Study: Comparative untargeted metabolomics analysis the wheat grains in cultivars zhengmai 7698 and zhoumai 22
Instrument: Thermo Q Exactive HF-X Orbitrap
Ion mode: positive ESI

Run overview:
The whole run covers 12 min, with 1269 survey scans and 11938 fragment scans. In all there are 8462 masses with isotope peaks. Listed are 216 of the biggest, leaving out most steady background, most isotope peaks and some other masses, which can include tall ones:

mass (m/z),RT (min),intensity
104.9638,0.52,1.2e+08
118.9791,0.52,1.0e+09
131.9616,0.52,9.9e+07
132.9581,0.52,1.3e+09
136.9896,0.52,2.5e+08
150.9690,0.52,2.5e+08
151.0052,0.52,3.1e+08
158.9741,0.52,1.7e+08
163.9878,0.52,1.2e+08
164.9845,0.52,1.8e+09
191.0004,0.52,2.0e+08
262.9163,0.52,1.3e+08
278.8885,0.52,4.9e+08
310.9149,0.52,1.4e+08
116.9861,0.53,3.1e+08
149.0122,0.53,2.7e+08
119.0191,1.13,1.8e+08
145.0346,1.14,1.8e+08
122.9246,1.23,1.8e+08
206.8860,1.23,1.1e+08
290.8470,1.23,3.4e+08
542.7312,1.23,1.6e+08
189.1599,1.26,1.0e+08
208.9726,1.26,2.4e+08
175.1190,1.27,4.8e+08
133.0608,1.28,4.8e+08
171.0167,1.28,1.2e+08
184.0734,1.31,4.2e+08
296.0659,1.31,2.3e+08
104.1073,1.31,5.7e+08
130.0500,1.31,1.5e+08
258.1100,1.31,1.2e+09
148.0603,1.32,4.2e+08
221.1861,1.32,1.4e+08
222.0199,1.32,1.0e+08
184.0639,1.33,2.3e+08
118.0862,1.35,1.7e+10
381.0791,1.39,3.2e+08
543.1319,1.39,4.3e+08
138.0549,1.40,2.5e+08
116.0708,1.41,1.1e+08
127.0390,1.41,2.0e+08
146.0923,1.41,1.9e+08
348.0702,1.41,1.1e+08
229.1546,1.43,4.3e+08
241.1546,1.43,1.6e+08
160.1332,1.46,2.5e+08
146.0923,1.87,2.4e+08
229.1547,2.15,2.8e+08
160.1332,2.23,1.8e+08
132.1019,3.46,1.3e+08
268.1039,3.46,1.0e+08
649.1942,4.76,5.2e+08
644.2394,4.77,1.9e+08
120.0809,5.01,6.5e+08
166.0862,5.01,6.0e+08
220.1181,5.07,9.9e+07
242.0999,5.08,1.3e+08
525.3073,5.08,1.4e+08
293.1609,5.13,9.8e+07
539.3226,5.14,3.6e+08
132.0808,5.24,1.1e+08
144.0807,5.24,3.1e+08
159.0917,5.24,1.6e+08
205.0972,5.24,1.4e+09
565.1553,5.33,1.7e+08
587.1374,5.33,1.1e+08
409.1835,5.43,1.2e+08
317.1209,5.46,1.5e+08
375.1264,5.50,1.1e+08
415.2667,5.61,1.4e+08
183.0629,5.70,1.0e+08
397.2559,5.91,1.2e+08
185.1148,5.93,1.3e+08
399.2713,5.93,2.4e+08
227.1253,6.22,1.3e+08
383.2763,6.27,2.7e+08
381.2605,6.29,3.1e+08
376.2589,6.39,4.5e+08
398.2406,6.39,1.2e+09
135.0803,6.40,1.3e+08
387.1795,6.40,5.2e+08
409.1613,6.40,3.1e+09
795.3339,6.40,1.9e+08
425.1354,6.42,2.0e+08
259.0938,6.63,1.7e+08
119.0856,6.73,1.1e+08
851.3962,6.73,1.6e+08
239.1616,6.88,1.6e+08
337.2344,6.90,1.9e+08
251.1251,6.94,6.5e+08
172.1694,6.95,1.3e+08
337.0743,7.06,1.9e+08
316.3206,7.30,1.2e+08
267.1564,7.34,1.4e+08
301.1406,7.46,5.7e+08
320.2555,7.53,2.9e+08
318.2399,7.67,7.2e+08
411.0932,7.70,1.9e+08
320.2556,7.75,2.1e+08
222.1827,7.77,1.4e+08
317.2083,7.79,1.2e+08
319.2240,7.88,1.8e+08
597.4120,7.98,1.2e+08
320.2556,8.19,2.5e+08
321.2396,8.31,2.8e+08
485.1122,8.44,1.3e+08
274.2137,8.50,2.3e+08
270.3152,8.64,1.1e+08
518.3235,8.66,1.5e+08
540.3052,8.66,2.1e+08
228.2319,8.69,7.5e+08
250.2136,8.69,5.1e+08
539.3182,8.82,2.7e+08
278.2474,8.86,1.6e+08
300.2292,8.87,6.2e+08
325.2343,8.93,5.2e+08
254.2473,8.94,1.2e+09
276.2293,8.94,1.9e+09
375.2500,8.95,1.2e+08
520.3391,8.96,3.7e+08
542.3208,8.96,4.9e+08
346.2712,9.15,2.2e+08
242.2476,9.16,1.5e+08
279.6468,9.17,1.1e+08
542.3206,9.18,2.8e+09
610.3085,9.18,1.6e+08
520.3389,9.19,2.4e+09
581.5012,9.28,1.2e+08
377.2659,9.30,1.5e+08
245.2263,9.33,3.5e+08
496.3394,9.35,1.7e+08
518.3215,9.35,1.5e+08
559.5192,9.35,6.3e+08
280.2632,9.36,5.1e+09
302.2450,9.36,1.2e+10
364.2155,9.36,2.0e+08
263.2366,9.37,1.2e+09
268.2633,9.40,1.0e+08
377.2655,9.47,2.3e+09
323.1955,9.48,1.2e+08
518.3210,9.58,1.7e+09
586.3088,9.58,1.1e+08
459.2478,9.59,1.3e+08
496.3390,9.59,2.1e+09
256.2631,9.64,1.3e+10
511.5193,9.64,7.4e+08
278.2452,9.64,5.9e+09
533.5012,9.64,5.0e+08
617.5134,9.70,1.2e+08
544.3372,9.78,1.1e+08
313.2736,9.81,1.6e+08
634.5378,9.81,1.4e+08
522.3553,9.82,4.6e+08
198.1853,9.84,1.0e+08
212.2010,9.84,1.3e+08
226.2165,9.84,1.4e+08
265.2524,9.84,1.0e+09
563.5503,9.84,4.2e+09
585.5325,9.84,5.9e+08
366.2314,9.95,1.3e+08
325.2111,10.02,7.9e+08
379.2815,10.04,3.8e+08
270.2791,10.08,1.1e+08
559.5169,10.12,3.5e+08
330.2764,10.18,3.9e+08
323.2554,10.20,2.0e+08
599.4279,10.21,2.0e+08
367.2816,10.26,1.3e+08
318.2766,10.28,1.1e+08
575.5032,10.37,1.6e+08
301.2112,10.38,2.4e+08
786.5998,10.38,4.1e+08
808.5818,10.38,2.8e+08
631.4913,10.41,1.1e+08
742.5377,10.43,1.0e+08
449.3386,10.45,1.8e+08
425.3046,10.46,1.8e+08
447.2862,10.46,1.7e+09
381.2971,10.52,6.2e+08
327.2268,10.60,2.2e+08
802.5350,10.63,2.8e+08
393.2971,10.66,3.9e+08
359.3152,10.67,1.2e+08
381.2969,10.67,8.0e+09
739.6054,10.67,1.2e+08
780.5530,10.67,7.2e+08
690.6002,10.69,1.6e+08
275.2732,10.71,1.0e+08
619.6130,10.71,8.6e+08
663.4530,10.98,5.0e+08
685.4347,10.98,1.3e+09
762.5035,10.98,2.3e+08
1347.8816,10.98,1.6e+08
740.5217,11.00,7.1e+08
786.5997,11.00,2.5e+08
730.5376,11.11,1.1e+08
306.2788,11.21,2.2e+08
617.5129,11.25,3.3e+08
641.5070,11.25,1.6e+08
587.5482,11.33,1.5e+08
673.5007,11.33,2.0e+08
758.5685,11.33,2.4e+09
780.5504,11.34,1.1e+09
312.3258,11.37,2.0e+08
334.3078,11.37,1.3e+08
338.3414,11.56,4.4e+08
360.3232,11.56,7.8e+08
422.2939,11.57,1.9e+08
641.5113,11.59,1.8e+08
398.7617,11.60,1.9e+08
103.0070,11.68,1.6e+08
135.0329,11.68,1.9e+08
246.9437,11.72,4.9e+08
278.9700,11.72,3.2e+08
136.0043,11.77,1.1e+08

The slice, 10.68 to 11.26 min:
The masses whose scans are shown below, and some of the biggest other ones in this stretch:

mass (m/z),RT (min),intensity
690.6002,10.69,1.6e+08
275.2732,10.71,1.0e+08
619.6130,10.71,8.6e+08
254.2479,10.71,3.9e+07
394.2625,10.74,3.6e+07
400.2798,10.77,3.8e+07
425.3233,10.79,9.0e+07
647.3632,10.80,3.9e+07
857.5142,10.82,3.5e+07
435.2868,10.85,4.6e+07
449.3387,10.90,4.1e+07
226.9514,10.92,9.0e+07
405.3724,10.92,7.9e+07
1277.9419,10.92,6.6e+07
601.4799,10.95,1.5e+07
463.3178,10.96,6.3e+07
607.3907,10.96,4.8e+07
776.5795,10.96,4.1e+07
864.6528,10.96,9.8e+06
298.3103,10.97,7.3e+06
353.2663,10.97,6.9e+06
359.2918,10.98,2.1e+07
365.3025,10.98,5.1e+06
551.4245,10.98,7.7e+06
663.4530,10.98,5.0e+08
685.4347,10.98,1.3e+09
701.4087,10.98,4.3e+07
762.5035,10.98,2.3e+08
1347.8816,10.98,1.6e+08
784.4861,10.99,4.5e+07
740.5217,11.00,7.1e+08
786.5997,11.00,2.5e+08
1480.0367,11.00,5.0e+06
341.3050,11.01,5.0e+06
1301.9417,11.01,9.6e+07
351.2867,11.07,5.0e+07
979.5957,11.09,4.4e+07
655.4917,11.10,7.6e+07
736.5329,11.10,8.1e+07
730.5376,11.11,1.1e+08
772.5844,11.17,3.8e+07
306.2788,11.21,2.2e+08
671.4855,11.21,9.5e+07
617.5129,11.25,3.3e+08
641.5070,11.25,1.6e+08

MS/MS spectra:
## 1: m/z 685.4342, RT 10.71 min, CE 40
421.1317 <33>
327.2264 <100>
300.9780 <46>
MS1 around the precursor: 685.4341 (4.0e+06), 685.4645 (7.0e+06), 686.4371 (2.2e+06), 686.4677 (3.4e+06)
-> Tentative composition C42H63NaO4P+. This ion alone may not settle the call. The spectrum may be mixed.

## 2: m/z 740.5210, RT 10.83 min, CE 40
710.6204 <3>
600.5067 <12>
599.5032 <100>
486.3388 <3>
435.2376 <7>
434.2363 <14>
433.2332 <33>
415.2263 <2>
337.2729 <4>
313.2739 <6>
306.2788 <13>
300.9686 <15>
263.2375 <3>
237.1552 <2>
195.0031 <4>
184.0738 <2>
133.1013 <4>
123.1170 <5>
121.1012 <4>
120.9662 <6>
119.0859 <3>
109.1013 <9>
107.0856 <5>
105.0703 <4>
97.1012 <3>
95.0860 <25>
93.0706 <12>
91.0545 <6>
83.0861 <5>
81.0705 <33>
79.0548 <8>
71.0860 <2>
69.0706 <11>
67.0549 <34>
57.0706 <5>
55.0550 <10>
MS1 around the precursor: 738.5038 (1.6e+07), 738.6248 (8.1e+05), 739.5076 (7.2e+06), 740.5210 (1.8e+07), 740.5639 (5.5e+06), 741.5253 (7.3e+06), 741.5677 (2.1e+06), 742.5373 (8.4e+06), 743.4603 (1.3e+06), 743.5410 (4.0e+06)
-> phosphatidylethanolamine; PE 36:4; C41H74NO8P; [M+H]+. Sum composition; the individual chains are not resolved.
Peak formulas, by exact mass: 599.5032: C39H67O4+ | 337.2729: C21H37O3+ | 313.2739: C19H37O3+ | 306.2788: C20H36NO+ | 123.1170: C9H15+ | 121.1012: C9H13+ | 109.1013: C8H13+ | 107.0856: C8H11+ | 95.0860: C7H11+ | 93.0706: C7H9+ | 91.0545: C7H7+ | 83.0861: C6H11+ | 81.0705: C6H9+ | 79.0548: C6H7+ | 69.0706: C5H9+ | 67.0549: C5H7+ | 57.0706: C4H9+ | 55.0550: C4H7+

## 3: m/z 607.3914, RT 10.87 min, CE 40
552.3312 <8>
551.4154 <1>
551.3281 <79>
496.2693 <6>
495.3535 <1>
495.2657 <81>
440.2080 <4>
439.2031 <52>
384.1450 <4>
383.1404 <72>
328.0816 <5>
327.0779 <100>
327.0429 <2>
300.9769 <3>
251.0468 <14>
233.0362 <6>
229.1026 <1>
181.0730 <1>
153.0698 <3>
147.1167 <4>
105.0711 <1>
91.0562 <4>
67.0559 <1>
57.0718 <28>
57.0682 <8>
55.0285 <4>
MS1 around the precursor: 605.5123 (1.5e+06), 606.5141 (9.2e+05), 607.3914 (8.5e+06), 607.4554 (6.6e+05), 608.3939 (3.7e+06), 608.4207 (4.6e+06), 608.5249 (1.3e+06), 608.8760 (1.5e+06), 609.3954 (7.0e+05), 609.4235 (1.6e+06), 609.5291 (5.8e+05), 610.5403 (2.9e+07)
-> Ion C38H56O4P+, likely [M+H]+ of C38H55O4P; structure open. (p = 0.95). Class: Organic phosphoric acids and derivatives.
Peak formulas, by exact mass: 551.3281: C34H48O4P+ | 495.2657: C30H40O4P+ | 439.2031: C26H32O4P+ | 383.1404: C22H24O4P+ | 327.0779: C18H16O4P+ | 251.0468: C12H12O4P+ | 233.0362: C12H10O3P+
Structure candidates for C38H55O4P [M+H]+, most likely first: CC(C)(C)c1ccc(OP(=O)(Oc2ccc(C(C)(C)C)cc2C(C)(C)C)Oc2ccc(C(C)(C)C)cc2C(C)(C)C)cc1 (in silico), p=0.15 | (2-tert-butylphenyl) bis(2,4-ditert-butylphenyl) phosphate, CC(C)(C)c1ccc(OP(=O)(Oc2ccccc2C(C)(C)C)Oc2ccc(C(C)(C)C)cc2C(C)(C)C)c(C(C)(C)C)c1, p=0.14 | other, p=0.71

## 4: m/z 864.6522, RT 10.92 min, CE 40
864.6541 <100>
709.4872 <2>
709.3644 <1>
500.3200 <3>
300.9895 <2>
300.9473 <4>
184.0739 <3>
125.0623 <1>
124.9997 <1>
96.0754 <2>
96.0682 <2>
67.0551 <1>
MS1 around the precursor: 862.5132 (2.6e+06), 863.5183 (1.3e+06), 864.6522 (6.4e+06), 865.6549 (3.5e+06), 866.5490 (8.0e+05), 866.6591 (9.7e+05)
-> Lipid: PC 42:5 (C50H90NO8P, [M+H]+). Only the total of carbons and double bonds is known.
Peak formulas, by exact mass: 864.6541: C50H91NO8P+ precursor | 184.0739: C5H15NO4P+ | 124.9997: C2H6O4P+ | 67.0551: C5H7+

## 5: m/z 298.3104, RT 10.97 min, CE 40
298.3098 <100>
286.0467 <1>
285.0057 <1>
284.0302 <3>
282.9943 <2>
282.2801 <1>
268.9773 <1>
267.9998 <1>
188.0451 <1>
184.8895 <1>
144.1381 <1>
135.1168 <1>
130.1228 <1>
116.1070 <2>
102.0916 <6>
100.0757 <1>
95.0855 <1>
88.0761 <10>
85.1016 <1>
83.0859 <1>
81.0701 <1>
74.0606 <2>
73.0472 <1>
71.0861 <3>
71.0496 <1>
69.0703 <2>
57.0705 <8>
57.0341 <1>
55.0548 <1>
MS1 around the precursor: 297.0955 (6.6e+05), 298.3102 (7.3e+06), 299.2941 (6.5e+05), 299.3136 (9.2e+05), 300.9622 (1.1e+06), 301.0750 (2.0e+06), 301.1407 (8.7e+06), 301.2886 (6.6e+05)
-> Ion C19H40NO+, likely [M+H]+ of C19H39NO; structure open. (p = 0.99).
Peak formulas, by exact mass: 298.3098: C19H40NO+ precursor | 282.2801: C18H36NO+ | 144.1381: C8H18NO+ | 135.1168: C10H15+ | 130.1228: C7H16NO+ | 116.1070: C6H14NO+ | 102.0916: C5H12NO+ | 100.0757: C5H10NO+ | 95.0855: C7H11+ | 88.0761: C4H10NO+ | 85.1016: C6H13+ | 83.0859: C6H11+ | 81.0701: C6H9+ | 74.0606: C3H8NO+ | 71.0861: C5H11+ | 71.0496: C4H7O+ | 69.0703: C5H9+ | 57.0705: C4H9+ | 57.0341: C3H5O+ | 55.0548: C4H7+
Structure candidates for C19H39NO [M+H]+, most likely first: nonadecanamide, CCCCCCCCCCCCCCCCCCC(N)=O, p=0.44 | other, p=0.56

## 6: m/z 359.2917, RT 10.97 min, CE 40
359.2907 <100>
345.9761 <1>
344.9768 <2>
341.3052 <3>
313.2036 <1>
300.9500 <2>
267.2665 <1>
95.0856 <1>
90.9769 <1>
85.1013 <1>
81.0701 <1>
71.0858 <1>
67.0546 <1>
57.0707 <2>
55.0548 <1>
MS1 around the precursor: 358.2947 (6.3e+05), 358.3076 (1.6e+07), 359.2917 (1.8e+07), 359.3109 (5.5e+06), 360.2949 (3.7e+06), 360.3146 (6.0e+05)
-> Low-mass fragments fit 95.0856 C7H11+, 85.1013 C6H13+, 81.0701 C6H9+, 71.0858 C5H11+, 67.0546 C5H7+, 57.0707 C4H9+, 55.0548 C4H7+.

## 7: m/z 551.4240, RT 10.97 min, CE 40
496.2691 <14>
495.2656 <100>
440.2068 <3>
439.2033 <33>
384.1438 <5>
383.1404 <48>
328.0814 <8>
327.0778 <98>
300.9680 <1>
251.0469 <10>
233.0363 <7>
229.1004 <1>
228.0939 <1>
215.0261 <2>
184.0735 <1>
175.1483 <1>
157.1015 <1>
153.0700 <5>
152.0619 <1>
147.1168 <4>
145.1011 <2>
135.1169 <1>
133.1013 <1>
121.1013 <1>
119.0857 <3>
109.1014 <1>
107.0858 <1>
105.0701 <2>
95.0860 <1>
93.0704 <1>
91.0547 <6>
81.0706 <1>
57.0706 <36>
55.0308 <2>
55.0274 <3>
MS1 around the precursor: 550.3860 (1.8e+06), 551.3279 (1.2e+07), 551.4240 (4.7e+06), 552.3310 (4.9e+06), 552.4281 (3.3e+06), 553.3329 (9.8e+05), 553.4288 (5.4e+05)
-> Low-mass fragments fit 91.0547 C7H7+, 57.0706 C4H9+. The spectrum may be mixed.

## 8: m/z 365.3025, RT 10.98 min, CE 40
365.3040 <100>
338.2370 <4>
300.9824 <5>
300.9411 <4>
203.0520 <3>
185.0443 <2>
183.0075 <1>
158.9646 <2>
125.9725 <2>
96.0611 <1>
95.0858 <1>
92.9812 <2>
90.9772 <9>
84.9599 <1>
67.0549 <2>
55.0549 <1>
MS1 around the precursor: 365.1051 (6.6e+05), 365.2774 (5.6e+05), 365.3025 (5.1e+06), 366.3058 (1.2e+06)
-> Low-mass fragments fit 95.0858 C7H11+, 67.0549 C5H7+, 55.0549 C4H7+.

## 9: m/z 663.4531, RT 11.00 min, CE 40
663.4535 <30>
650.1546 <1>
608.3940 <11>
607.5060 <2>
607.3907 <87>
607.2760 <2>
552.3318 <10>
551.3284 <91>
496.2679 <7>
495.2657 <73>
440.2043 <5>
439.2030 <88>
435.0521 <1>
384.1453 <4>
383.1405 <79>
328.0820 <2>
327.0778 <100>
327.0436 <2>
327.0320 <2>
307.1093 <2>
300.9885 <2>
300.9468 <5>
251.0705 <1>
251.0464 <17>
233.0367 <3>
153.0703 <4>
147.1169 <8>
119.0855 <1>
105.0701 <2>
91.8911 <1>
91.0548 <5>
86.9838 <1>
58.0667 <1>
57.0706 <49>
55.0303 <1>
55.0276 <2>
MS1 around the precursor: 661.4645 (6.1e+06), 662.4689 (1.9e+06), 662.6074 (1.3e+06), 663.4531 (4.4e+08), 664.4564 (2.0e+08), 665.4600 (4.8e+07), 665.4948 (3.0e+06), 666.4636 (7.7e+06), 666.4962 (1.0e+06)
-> This mass peaks at the same time as that of scan 1, and together they fit one molecule, C42H63O4P, as [M+Na]+ there and [M+H]+ here. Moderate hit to Tris(2,4-di-tert-butylphenyl)phosphate, CC(C)(C)c1ccc(OP(=O)(Oc2ccc(C(C)(C)C)cc2C(C)(C)C)Oc2ccc(C(C)(C)C)cc2C(C)(C)C)c(C(C)(C)C)c1; C42H63O4P as [M+H]+. The formula is firmer than the structure.
Peak formulas, by exact mass: 663.4535: C42H64O4P+ precursor | 607.3907: C38H56O4P+ | 551.3284: C34H48O4P+ | 495.2657: C30H40O4P+ | 439.2030: C26H32O4P+ | 383.1405: C22H24O4P+ | 327.0778: C18H16O4P+

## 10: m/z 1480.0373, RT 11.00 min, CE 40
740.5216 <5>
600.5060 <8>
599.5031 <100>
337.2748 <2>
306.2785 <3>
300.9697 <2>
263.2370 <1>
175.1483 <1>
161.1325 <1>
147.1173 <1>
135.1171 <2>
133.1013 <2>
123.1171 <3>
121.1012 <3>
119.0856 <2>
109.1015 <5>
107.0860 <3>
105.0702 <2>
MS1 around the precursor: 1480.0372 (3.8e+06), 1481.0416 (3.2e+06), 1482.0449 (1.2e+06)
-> Appears at about the same time as scan 2, and together they fit one molecule, C41H74NO8P, as [M+H]+ there and [2M+H]+ here. So this ion is probably C82H149N2O16P2+.

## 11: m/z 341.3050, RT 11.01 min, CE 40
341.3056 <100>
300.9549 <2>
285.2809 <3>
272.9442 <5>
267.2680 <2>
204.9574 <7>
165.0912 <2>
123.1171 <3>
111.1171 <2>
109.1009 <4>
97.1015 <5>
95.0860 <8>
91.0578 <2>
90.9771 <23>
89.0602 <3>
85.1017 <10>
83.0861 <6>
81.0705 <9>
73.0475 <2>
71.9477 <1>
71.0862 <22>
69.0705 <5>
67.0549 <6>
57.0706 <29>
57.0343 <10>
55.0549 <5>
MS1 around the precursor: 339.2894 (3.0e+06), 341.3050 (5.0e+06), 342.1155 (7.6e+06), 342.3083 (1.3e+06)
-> Composition C21H41O3+; not identified further. May be an in-source fragment. (p = 1.00).
Peak formulas, by exact mass: 341.3056: C21H41O3+ precursor | 285.2809: C18H37O2+ | 267.2680: C18H35O+ | 123.1171: C9H15+ | 111.1171: C8H15+ | 109.1009: C8H13+ | 97.1015: C7H13+ | 95.0860: C7H11+ | 85.1017: C6H13+ | 83.0861: C6H11+ | 81.0705: C6H9+ | 71.0862: C5H11+ | 69.0705: C5H9+ | 67.0549: C5H7+ | 57.0706: C4H9+ | 57.0343: C3H5O+ | 55.0549: C4H7+

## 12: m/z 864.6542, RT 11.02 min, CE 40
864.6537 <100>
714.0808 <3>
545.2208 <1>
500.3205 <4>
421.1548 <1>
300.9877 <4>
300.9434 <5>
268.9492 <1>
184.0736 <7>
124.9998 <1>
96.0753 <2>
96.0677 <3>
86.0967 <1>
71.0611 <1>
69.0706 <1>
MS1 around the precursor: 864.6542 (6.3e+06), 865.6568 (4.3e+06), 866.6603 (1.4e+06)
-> Low-mass fragments fit 86.0967 C5H12N+, 71.0611 C3H7N2+, 69.0706 C5H9+.

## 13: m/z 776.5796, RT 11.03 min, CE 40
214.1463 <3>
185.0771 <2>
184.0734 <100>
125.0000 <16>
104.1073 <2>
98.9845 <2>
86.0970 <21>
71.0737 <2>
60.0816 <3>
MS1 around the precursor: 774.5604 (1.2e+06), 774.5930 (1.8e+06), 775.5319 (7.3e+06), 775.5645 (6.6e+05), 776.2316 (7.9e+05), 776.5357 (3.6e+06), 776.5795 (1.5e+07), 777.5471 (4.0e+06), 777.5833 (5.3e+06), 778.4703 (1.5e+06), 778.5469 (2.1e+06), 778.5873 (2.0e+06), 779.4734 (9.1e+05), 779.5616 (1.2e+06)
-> Ion C42H83NO9P+, likely [M+H]+ of C42H82NO9P; structure open. (p = 0.85).
Peak formulas, by exact mass: 184.0734: C5H15NO4P+ | 125.0000: C2H6O4P+ | 86.0970: C5H12N+

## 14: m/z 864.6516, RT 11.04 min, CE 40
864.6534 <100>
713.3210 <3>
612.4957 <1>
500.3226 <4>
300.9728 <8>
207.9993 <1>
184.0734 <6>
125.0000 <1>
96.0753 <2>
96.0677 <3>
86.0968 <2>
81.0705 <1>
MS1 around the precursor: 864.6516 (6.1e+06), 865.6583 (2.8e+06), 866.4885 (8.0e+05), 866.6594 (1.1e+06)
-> [M+H]+ of PC 42:5, C50H90NO8P (rule-based lipid annotation).
Peak formulas, by exact mass: 864.6534: C50H91NO8P+ precursor | 612.4957: C32H71NO7P+ | 184.0734: C5H15NO4P+ | 125.0000: C2H6O4P+ | 86.0968: C5H12N+ | 81.0705: C6H9+

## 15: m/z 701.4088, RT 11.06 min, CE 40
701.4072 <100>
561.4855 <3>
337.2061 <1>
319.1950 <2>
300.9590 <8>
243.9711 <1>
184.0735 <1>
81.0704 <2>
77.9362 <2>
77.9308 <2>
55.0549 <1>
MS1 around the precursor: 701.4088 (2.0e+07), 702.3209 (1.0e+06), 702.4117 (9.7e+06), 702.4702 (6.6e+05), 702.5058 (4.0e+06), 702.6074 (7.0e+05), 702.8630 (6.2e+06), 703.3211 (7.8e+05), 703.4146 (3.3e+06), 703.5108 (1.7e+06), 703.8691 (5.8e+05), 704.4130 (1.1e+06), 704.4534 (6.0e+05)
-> Comes out with scan 9, and the two masses fit one molecule, C42H63O4P, as [M+H]+ there and [M+K]+ here. So this ion is probably C42H63KO4P+.

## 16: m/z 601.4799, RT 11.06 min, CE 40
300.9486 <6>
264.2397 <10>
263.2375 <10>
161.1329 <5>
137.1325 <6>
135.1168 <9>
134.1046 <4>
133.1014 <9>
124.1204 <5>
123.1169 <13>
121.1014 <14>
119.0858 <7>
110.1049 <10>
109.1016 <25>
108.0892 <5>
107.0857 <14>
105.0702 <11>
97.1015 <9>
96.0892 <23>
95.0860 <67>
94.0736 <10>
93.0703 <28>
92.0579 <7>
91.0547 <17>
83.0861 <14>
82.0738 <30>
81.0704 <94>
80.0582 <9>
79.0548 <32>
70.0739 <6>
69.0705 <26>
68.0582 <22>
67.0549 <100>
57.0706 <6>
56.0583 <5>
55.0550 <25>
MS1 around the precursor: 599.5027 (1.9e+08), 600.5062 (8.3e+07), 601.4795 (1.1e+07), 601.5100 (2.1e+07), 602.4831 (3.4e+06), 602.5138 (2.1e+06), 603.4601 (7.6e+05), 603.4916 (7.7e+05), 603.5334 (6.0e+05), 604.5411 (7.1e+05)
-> Tentative composition C36H66NaO5+. The spectrum may be mixed.
Peak formulas, by exact mass: 263.2375: C18H31O+ | 161.1329: C12H17+ | 137.1325: C10H17+ | 135.1168: C10H15+ | 133.1014: C10H13+ | 123.1169: C9H15+ | 121.1014: C9H13+ | 119.0858: C9H11+ | 109.1016: C8H13+ | 107.0857: C8H11+ | 105.0702: C8H9+ | 97.1015: C7H13+ | 95.0860: C7H11+ | 93.0703: C7H9+ | 91.0547: C7H7+ | 83.0861: C6H11+ | 81.0704: C6H9+ | 79.0548: C6H7+ | 69.0705: C5H9+ | 67.0549: C5H7+ | 57.0706: C4H9+ | 55.0550: C4H7+

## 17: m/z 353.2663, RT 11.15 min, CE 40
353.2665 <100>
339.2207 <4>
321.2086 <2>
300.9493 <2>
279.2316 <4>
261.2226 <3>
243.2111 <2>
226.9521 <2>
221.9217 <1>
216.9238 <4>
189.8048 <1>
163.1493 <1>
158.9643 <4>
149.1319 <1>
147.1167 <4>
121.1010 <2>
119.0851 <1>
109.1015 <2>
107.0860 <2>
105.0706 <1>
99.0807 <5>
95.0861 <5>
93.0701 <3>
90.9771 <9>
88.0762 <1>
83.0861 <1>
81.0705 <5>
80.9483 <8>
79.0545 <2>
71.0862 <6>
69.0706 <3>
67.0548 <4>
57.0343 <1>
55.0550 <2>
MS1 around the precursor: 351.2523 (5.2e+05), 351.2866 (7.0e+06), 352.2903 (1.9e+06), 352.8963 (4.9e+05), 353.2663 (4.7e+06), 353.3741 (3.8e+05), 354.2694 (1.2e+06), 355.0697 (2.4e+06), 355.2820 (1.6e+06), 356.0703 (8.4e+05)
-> Low-mass fragments fit 147.1167 C11H15+, 121.1010 C9H13+, 119.0851 C9H11+, 109.1015 C8H13+, 107.0860 C8H11+, 105.0706 C8H9+, 99.0807 C6H11O+, 95.0861 C7H11+, 93.0701 C7H9+, 88.0762 C4H10NO+, 83.0861 C6H11+, 81.0705 C6H9+, 79.0545 C6H7+, 71.0862 C5H11+, 69.0706 C5H9+, 67.0548 C5H7+, 57.0343 C3H5O+, 55.0550 C4H7+.

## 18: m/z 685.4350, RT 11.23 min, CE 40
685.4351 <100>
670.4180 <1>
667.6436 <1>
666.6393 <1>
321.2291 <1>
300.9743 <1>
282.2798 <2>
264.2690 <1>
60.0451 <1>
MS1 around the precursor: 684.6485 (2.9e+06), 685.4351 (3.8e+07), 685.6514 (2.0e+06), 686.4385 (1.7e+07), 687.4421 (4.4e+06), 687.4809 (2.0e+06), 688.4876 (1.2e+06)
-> This mass peaks at the same time as that of scan 9, and the two masses fit one molecule, C42H63O4P, as [M+H]+ there and [M+Na]+ here. That would make the ion C42H63NaO4P+.

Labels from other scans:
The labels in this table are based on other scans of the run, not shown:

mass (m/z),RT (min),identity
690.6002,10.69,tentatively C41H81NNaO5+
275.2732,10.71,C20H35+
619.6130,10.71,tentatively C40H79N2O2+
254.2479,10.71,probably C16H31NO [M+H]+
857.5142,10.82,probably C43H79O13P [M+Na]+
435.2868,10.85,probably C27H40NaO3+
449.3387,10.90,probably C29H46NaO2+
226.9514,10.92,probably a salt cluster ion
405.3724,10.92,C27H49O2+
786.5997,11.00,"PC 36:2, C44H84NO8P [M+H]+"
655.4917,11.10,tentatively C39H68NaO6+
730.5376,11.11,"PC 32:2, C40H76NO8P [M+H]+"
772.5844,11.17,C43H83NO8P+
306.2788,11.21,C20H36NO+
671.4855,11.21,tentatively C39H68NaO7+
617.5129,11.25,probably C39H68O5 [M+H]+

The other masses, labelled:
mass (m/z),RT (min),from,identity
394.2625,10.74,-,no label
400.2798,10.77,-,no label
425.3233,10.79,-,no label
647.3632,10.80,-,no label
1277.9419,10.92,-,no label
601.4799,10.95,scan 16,tentatively C36H66NaO5+ (the spectrum may be mixed)
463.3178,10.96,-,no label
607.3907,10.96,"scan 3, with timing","C38H56O4P+, probably an in-source fragment of the molecule that gives 663.4530 (tentatively Tris(2,4-di-tert-butylphenyl)phosphate or an isomer), usually a lab contaminant"
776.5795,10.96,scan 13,probably C42H82NO9P [M+H]+
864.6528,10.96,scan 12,no label
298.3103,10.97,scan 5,probably C19H39NO [M+H]+
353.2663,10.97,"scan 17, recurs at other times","no label (perhaps background, or a peak's tail)"
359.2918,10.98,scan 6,no label
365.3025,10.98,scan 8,no label
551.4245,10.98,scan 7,no label
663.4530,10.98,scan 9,"tentatively Tris(2,4-di-tert-butylphenyl)phosphate or an isomer, C42H63O4P [M+H]+, usually a lab contaminant"
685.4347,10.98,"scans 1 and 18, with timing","probably [M+Na]+ of the molecule that gives 663.4530 (tentatively Tris(2,4-di-tert-butylphenyl)phosphate or an isomer), usually a lab contaminant"
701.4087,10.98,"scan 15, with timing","probably [M+K]+ of the molecule that gives 663.4530 (tentatively Tris(2,4-di-tert-butylphenyl)phosphate or an isomer), usually a lab contaminant"
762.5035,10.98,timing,probably [M+Na]+ of the molecule that gives 740.5217 (PE 36:4)
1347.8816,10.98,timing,"probably [2M+Na]+ of the molecule that gives 663.4530 (tentatively Tris(2,4-di-tert-butylphenyl)phosphate or an isomer), usually a lab contaminant"
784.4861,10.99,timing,probably [M+2Na-H]+ of the molecule that gives 740.5217 (PE 36:4)
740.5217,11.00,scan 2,"PE 36:4, C41H74NO8P [M+H]+"
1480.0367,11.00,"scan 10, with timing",probably [2M+H]+ of the molecule that gives 740.5217 (PE 36:4)
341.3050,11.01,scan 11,C21H41O3+
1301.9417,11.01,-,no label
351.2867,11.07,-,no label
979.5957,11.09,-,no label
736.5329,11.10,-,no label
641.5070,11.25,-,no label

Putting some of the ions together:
- At 10.98 min, 5 masses probably come from one molecule, tentatively Tris(2,4-di-tert-butylphenyl)phosphate or an isomer (C42H63O4P), usually a lab contaminant: 663.4530 [M+H]+, 685.4347 [M+Na]+, 701.4087 [M+K]+, 1347.8816 [2M+Na]+ and 607.3907 fragment.
- At 11.00 min, 4 masses probably come from one molecule, PE 36:4 (C41H74NO8P): 740.5217 [M+H]+, 762.5035 [M+Na]+, 784.4861 [M+2Na-H]+ and 1480.0367 [2M+H]+.